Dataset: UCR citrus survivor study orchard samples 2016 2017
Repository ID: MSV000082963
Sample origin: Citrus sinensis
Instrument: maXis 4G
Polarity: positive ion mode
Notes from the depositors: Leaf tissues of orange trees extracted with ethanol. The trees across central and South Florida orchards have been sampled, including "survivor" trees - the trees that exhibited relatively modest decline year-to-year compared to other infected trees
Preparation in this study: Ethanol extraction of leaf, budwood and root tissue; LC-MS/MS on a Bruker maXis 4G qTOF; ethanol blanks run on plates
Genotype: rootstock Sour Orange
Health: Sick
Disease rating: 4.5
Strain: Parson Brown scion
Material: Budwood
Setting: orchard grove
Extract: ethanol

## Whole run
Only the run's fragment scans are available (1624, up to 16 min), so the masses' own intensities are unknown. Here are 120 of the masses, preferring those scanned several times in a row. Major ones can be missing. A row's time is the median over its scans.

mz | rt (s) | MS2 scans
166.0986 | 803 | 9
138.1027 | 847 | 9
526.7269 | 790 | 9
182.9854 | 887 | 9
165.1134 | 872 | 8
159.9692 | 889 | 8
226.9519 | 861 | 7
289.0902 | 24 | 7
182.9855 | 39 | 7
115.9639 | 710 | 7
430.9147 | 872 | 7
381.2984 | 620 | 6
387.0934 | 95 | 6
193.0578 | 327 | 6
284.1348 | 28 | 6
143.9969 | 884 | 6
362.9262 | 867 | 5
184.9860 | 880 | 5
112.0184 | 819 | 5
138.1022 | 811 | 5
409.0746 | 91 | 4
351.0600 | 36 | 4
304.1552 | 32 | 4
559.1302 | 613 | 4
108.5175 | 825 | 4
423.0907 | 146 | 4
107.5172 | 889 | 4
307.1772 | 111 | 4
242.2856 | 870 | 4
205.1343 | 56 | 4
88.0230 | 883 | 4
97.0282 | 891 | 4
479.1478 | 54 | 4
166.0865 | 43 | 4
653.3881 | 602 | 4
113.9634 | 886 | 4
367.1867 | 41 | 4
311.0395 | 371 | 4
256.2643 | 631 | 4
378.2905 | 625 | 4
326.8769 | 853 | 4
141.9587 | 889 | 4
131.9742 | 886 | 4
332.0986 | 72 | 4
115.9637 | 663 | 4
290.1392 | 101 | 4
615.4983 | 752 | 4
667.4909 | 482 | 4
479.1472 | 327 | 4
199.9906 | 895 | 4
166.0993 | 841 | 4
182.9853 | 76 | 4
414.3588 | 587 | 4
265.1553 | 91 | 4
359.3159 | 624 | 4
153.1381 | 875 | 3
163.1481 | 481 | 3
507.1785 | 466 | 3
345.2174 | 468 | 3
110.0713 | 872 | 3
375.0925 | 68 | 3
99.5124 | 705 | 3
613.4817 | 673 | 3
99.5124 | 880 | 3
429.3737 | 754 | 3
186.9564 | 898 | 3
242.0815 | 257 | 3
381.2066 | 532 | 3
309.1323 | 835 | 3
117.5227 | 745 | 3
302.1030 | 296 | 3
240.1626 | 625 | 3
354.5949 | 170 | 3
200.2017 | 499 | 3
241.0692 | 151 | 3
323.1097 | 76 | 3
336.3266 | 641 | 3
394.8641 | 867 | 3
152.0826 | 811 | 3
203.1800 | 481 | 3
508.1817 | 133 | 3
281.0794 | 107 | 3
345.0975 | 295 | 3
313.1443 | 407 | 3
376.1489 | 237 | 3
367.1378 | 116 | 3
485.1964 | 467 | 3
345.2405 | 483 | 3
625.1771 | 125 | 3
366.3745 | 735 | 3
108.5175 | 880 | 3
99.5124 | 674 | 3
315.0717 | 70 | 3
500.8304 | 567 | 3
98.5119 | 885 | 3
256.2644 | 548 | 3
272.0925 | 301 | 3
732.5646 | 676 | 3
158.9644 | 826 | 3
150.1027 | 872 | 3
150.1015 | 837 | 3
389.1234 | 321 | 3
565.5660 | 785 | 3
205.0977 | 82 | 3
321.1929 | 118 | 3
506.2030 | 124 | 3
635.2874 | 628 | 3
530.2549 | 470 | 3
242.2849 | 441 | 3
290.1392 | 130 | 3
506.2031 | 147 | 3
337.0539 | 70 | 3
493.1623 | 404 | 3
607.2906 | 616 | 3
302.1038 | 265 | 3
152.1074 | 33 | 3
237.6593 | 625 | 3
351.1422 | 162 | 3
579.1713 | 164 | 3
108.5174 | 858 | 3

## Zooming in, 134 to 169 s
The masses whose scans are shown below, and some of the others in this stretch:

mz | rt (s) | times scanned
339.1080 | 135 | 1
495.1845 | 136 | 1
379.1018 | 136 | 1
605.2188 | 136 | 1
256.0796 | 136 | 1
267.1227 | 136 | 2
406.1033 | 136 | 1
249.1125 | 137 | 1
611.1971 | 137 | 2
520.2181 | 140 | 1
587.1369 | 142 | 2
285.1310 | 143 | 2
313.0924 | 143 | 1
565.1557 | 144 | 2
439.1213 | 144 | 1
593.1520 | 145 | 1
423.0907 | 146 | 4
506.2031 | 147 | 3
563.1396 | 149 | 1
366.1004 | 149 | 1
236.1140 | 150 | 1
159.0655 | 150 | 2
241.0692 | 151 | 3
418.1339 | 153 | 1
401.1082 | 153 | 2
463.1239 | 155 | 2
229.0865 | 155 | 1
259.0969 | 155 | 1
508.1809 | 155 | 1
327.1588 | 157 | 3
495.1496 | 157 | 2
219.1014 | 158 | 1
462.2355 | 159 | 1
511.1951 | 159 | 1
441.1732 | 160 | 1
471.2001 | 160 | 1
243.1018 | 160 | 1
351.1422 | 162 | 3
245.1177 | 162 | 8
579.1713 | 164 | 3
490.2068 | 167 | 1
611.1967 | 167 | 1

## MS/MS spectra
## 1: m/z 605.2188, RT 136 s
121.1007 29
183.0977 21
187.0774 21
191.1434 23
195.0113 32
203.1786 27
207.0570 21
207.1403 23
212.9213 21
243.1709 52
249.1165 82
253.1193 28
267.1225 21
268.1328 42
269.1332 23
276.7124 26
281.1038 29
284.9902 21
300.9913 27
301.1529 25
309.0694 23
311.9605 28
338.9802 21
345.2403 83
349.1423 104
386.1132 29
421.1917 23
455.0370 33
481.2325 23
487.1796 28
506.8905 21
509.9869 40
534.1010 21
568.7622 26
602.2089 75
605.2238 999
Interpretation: Best ion formula, uncertain: C28H38NaO13+. This scan alone may not settle the call.

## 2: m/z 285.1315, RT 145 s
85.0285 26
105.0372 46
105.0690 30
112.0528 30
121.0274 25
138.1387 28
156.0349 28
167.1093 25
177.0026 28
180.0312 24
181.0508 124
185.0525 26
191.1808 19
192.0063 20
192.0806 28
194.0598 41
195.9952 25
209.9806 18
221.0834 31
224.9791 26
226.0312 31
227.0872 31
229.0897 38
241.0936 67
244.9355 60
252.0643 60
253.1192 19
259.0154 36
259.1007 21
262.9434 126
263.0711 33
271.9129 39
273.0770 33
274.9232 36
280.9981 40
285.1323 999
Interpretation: Mass differences fit C6H12O6 to 105.0690. By mass alone: 85.0285 C4H5O2+.

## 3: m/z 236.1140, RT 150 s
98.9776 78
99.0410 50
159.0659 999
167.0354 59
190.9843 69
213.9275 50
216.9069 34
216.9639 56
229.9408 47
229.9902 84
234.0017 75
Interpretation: Best ion formula, uncertain: C10H14N5O2+. Confidence 0.66.
Fragment ions: 159.0659 C8H7N4+

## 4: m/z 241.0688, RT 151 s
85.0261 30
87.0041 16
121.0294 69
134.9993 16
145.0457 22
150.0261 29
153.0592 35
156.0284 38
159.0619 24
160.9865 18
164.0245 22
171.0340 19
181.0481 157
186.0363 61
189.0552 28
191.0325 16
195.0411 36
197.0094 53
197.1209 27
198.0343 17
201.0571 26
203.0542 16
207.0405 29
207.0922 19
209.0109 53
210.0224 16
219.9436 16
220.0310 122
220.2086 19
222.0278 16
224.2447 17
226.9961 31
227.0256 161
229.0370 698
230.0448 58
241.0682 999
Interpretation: The ion is C9H14NaO6+.

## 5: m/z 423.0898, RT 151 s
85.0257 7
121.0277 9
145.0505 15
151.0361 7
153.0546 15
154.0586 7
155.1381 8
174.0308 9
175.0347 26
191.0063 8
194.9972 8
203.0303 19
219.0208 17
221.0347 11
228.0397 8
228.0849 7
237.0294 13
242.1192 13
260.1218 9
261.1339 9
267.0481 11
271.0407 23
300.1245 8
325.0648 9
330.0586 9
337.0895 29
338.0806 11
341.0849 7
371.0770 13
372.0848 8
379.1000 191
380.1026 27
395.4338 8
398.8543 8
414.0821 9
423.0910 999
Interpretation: Likely formula C17H20O11 ([M+Na]+, ion C17H20NaO11+). Confidence 0.81.
Fragment ions: 121.0277 C7H5O2+ | 145.0505 C6H9O4+ | 153.0546 C8H9O3+ | 175.0347 C8H8NaO3+ | 203.0303 C9H8NaO4+ | 271.0407 C9H12NaO8+ | 337.0895 C14H18NaO8+ | 379.1000 C16H20NaO9+ | 423.0910 precursor

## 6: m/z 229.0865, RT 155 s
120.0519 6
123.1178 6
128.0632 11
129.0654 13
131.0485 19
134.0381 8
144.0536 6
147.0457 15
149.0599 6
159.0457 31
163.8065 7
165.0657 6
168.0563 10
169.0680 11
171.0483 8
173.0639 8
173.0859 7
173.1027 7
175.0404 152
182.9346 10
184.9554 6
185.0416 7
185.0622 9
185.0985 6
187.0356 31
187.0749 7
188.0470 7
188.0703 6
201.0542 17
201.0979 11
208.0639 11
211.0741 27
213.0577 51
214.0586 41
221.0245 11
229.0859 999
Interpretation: The ion is C14H13O3+. This scan alone may not settle the call.

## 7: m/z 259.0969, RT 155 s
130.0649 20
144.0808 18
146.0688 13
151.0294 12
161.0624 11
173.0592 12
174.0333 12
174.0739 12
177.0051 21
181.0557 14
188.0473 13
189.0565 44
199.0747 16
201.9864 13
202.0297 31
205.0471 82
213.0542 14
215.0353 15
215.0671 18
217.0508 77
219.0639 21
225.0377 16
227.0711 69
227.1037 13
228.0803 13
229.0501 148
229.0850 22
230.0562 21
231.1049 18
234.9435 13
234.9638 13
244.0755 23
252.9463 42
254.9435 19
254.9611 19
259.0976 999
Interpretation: The ion is C15H15O4+.

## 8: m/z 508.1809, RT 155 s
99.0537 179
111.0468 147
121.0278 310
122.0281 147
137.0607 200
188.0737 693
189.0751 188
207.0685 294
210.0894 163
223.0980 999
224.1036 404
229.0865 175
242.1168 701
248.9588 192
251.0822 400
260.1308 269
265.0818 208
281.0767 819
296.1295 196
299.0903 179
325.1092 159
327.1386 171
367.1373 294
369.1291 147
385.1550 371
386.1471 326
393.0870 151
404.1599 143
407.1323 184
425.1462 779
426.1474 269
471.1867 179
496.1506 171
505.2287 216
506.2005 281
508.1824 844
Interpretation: Likely formula C24H29NO11 ([M+H]+, ion C24H30NO11+). This scan alone may not settle the call. Confidence 0.86.
Fragment ions: 121.0278 C7H5O2+ | 137.0607 C8H9O2+ | 210.0894 C14H12NO+ | 223.0980 C12H15O4+ | 229.0865 C14H13O3+ | 242.1168 C15H16NO2+ | 296.1295 C18H18NO3+ | 299.0903 C17H15O5+ | 327.1386 C23H19O2+ | 367.1373 C18H23O8+ | 386.1471 C17H24NO9+ | 407.1323 C20H23O9+ | 508.1824 precursor

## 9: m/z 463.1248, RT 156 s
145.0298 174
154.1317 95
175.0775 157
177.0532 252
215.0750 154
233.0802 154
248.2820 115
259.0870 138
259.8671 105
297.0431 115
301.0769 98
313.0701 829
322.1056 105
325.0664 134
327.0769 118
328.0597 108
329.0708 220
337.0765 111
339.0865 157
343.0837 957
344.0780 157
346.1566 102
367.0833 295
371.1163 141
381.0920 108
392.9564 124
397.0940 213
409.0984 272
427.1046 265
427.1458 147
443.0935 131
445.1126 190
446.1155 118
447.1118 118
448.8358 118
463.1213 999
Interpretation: The ion is C22H23O11+. Confidence 0.99. Likely class: Flavonoids.
Fragment ions: 177.0532 C10H9O3+ | 215.0750 C6H15O8+ | 233.0802 C13H13O4+ | 297.0431 C9H13O11+ | 313.0701 C17H13O6+ | 337.0765 C12H17O11+ | 339.0865 C19H15O6+ | 343.0837 C18H15O7+ | 367.0833 C20H15O7+ | 397.0940 C21H17O8+ | 427.1046 C22H19O9+ | 445.1126 C22H21O10+ | 463.1213 precursor

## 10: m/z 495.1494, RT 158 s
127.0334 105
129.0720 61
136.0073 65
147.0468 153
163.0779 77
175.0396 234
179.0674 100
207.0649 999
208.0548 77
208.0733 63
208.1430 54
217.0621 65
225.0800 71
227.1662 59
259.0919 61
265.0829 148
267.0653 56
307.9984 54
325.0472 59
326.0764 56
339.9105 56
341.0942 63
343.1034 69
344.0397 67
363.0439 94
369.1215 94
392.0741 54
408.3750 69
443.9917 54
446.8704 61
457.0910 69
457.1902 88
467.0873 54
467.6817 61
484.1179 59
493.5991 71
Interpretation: Best ion formula, uncertain: C23H27O12+. Confidence 0.82.
Fragment ions: 175.0396 C10H7O3+ | 207.0649 C11H11O4+ | 267.0653 C16H11O4+ | 343.1034 C15H19O9+

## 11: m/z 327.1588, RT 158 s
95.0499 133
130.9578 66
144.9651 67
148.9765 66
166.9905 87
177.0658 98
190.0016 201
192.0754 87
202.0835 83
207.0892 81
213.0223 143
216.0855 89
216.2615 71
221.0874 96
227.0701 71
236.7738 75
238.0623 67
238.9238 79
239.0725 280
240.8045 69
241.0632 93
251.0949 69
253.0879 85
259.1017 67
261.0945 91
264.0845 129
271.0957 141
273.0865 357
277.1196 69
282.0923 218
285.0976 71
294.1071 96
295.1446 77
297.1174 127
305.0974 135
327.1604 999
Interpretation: Best ion formula, uncertain: C20H23O4+.

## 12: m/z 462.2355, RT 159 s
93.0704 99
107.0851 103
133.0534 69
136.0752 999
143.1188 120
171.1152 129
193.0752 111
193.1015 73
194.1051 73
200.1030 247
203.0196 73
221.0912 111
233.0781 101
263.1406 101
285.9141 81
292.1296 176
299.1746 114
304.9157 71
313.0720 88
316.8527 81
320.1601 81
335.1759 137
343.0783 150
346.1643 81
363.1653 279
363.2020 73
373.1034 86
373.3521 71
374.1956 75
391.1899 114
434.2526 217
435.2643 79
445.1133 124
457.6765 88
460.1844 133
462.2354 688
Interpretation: Likely formula C22H31N5O6 ([M+H]+, ion C22H32N5O6+). Confidence 0.91. Likely class: Carboxylic acids and derivatives. This scan alone may not settle the call.
Fragment ions: 93.0704 C7H9+ | 107.0851 C8H11+ | 136.0752 C8H10NO+ | 143.1188 C7H15N2O+ | 171.1152 C13H15+ | 193.0752 C13H9N2+ | 193.1015 C15H13+ | 200.1030 C8H14N3O3+ | 221.0912 C11H13N2O3+ | 233.0781 C8H13N2O6+ | 292.1296 C14H18N3O4+ | 299.1746 C18H23N2O2+ | 320.1601 C16H22N3O4+ | 335.1759 C21H23N2O2+ | 363.1653 C17H23N4O5+ | 363.2020 C18H27N4O4+ | 462.2354 precursor

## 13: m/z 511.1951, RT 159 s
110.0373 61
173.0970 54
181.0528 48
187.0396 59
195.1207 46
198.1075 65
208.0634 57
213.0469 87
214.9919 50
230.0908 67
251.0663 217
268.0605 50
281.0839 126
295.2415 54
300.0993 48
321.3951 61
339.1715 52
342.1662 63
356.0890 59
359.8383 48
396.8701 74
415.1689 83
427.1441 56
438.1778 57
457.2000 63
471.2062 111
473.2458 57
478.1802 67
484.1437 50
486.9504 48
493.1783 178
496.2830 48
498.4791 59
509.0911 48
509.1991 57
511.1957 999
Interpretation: Best ion formula, uncertain: C26H32NaO9+. This scan alone may not settle the call.

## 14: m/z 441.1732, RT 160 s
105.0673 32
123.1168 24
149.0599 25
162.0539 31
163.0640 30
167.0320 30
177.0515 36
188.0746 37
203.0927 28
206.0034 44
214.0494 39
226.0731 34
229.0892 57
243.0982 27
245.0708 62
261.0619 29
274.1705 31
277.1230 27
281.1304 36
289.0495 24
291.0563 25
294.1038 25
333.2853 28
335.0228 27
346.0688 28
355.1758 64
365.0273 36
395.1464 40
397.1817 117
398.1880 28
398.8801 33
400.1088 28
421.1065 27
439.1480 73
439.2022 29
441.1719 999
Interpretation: Best ion formula, uncertain: C19H30NaO10+. This scan alone may not settle the call.

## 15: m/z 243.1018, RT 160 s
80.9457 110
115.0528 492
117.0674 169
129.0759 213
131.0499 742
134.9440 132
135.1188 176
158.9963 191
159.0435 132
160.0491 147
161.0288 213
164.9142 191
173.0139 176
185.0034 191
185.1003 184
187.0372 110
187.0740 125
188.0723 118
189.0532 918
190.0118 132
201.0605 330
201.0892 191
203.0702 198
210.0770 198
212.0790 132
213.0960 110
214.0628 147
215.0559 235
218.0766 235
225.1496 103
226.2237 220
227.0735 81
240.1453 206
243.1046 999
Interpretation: Candidate ion formulas, none certain: C15H15O3+ 0.36. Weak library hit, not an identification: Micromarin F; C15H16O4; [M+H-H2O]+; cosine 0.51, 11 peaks.

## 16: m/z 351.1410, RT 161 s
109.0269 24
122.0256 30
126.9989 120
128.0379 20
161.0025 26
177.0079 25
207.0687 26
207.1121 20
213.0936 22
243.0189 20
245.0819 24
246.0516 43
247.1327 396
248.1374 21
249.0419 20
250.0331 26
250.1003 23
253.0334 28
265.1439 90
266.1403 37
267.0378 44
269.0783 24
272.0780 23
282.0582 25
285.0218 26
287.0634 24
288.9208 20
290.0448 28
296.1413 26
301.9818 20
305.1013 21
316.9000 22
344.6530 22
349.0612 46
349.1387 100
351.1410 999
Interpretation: Best ion formula, uncertain: C16H24NaO7+. Confidence 0.58.
Fragment ions: 126.9989 C3H4NaO4+ | 245.0819 C14H13O4+ | 247.1327 C15H19O3+ | 253.0334 C9H10NaO7+ | 265.1439 C15H21O4+ | 305.1013 C14H18NaO6+ | 351.1410 precursor

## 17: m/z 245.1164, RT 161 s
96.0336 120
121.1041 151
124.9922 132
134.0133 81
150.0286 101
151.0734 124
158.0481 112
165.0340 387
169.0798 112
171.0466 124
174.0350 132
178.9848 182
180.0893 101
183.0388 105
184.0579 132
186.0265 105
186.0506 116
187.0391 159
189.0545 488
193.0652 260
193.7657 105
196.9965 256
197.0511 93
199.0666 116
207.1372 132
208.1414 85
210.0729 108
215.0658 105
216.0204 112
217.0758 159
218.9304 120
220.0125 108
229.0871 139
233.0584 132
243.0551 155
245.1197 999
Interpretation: Mass differences fit C4H8 to 189.0545. Candidate ion formulas, none certain: C15H17O3+ 0.29.

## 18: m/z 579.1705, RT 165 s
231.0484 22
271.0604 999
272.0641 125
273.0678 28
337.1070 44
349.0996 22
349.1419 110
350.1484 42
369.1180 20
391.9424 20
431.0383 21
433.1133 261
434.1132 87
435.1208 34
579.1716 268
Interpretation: [M+H]+ of C27H30O14; a weak lead is Isorhoifolin, CC1OC(OCC2OC(Oc3cc(O)c4c(=O)cc(-c5ccc(O)cc5)oc4c3)C(O)C(O)C2O)C(O)C(O)C1O or something close to it. Confidence 0.65.
Fragment ions: 271.0604 C15H11O5+ | 337.1070 C20H17O5+ | 349.1419 C22H21O4+ | 433.1133 C21H21O10+ | 579.1716 precursor

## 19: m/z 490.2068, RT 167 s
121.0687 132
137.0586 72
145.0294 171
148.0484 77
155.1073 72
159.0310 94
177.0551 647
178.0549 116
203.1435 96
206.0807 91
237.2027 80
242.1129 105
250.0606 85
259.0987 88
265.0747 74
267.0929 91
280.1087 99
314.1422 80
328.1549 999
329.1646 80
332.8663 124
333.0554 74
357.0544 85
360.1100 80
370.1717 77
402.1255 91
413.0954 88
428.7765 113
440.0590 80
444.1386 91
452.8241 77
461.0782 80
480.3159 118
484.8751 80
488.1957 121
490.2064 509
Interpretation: Best ion formula, uncertain: C25H32NO9+. Confidence 0.58.
Fragment ions: 137.0586 C8H9O2+ | 145.0294 C9H5O2+ | 155.1073 C9H15O2+ | 177.0551 C10H9O3+ | 203.1435 C14H19O+ | 206.0807 C11H12NO3+ | 314.1422 C11H24NO9+ | 328.1549 C19H22NO4+ | 360.1100 C18H18NO7+ | 490.2064 precursor

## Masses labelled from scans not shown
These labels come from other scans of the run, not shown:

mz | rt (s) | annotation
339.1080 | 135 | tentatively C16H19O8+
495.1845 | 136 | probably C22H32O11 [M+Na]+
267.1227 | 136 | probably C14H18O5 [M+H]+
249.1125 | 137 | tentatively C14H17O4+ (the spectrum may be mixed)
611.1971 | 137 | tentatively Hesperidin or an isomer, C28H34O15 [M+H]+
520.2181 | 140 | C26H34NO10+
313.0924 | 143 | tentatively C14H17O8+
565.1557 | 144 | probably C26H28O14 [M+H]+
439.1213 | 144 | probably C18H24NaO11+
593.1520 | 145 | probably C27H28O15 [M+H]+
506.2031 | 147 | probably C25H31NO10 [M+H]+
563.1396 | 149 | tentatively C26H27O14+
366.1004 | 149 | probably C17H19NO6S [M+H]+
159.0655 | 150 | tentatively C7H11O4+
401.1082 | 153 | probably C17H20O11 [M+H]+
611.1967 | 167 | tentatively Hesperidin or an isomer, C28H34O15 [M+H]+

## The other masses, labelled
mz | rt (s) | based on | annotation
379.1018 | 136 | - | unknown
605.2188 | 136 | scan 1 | tentatively C28H38NaO13+
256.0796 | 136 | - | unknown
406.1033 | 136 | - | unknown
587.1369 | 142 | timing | probably [M+Na]+ of the molecule that gives 565.1557 (C26H28O14)
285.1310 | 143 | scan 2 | unknown
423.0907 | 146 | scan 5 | probably C17H20O11 [M+Na]+
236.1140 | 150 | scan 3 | tentatively C10H14N5O2+
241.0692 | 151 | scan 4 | probably C9H14NaO6+
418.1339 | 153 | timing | probably [M+NH4]+ of the molecule that gives 401.1082 (C17H20O11)
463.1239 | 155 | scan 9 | C22H23O11+
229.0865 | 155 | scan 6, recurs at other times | probably C14H13O3+ (perhaps background, or a peak's tail)
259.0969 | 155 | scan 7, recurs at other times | probably C15H15O4+ (perhaps background, or a peak's tail)
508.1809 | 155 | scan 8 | probably C24H29NO11 [M+H]+
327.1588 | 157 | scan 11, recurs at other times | tentatively C20H23O4+ (perhaps background, or a peak's tail)
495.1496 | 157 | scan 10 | tentatively C23H27O12+
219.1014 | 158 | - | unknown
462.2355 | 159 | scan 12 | probably C22H31N5O6 [M+H]+
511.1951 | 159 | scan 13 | tentatively C26H32NaO9+
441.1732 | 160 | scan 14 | tentatively C19H30NaO10+
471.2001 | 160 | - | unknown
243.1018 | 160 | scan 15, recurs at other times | unknown (perhaps background, or a peak's tail)
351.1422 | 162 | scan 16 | tentatively C16H24NaO7+
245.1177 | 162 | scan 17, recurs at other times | unknown (perhaps background, or a peak's tail)
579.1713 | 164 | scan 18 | tentatively Isorhoifolin or an isomer, C27H30O14 [M+H]+
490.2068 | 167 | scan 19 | tentatively C25H32NO9+

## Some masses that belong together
- At 144 s, 2 masses probably come from one molecule, C26H28O14: 565.1557 [M+H]+ and 587.1369 [M+Na]+.
- At 153 s, 2 masses probably come from one molecule, C17H20O11: 401.1082 [M+H]+ and 418.1339 [M+NH4]+.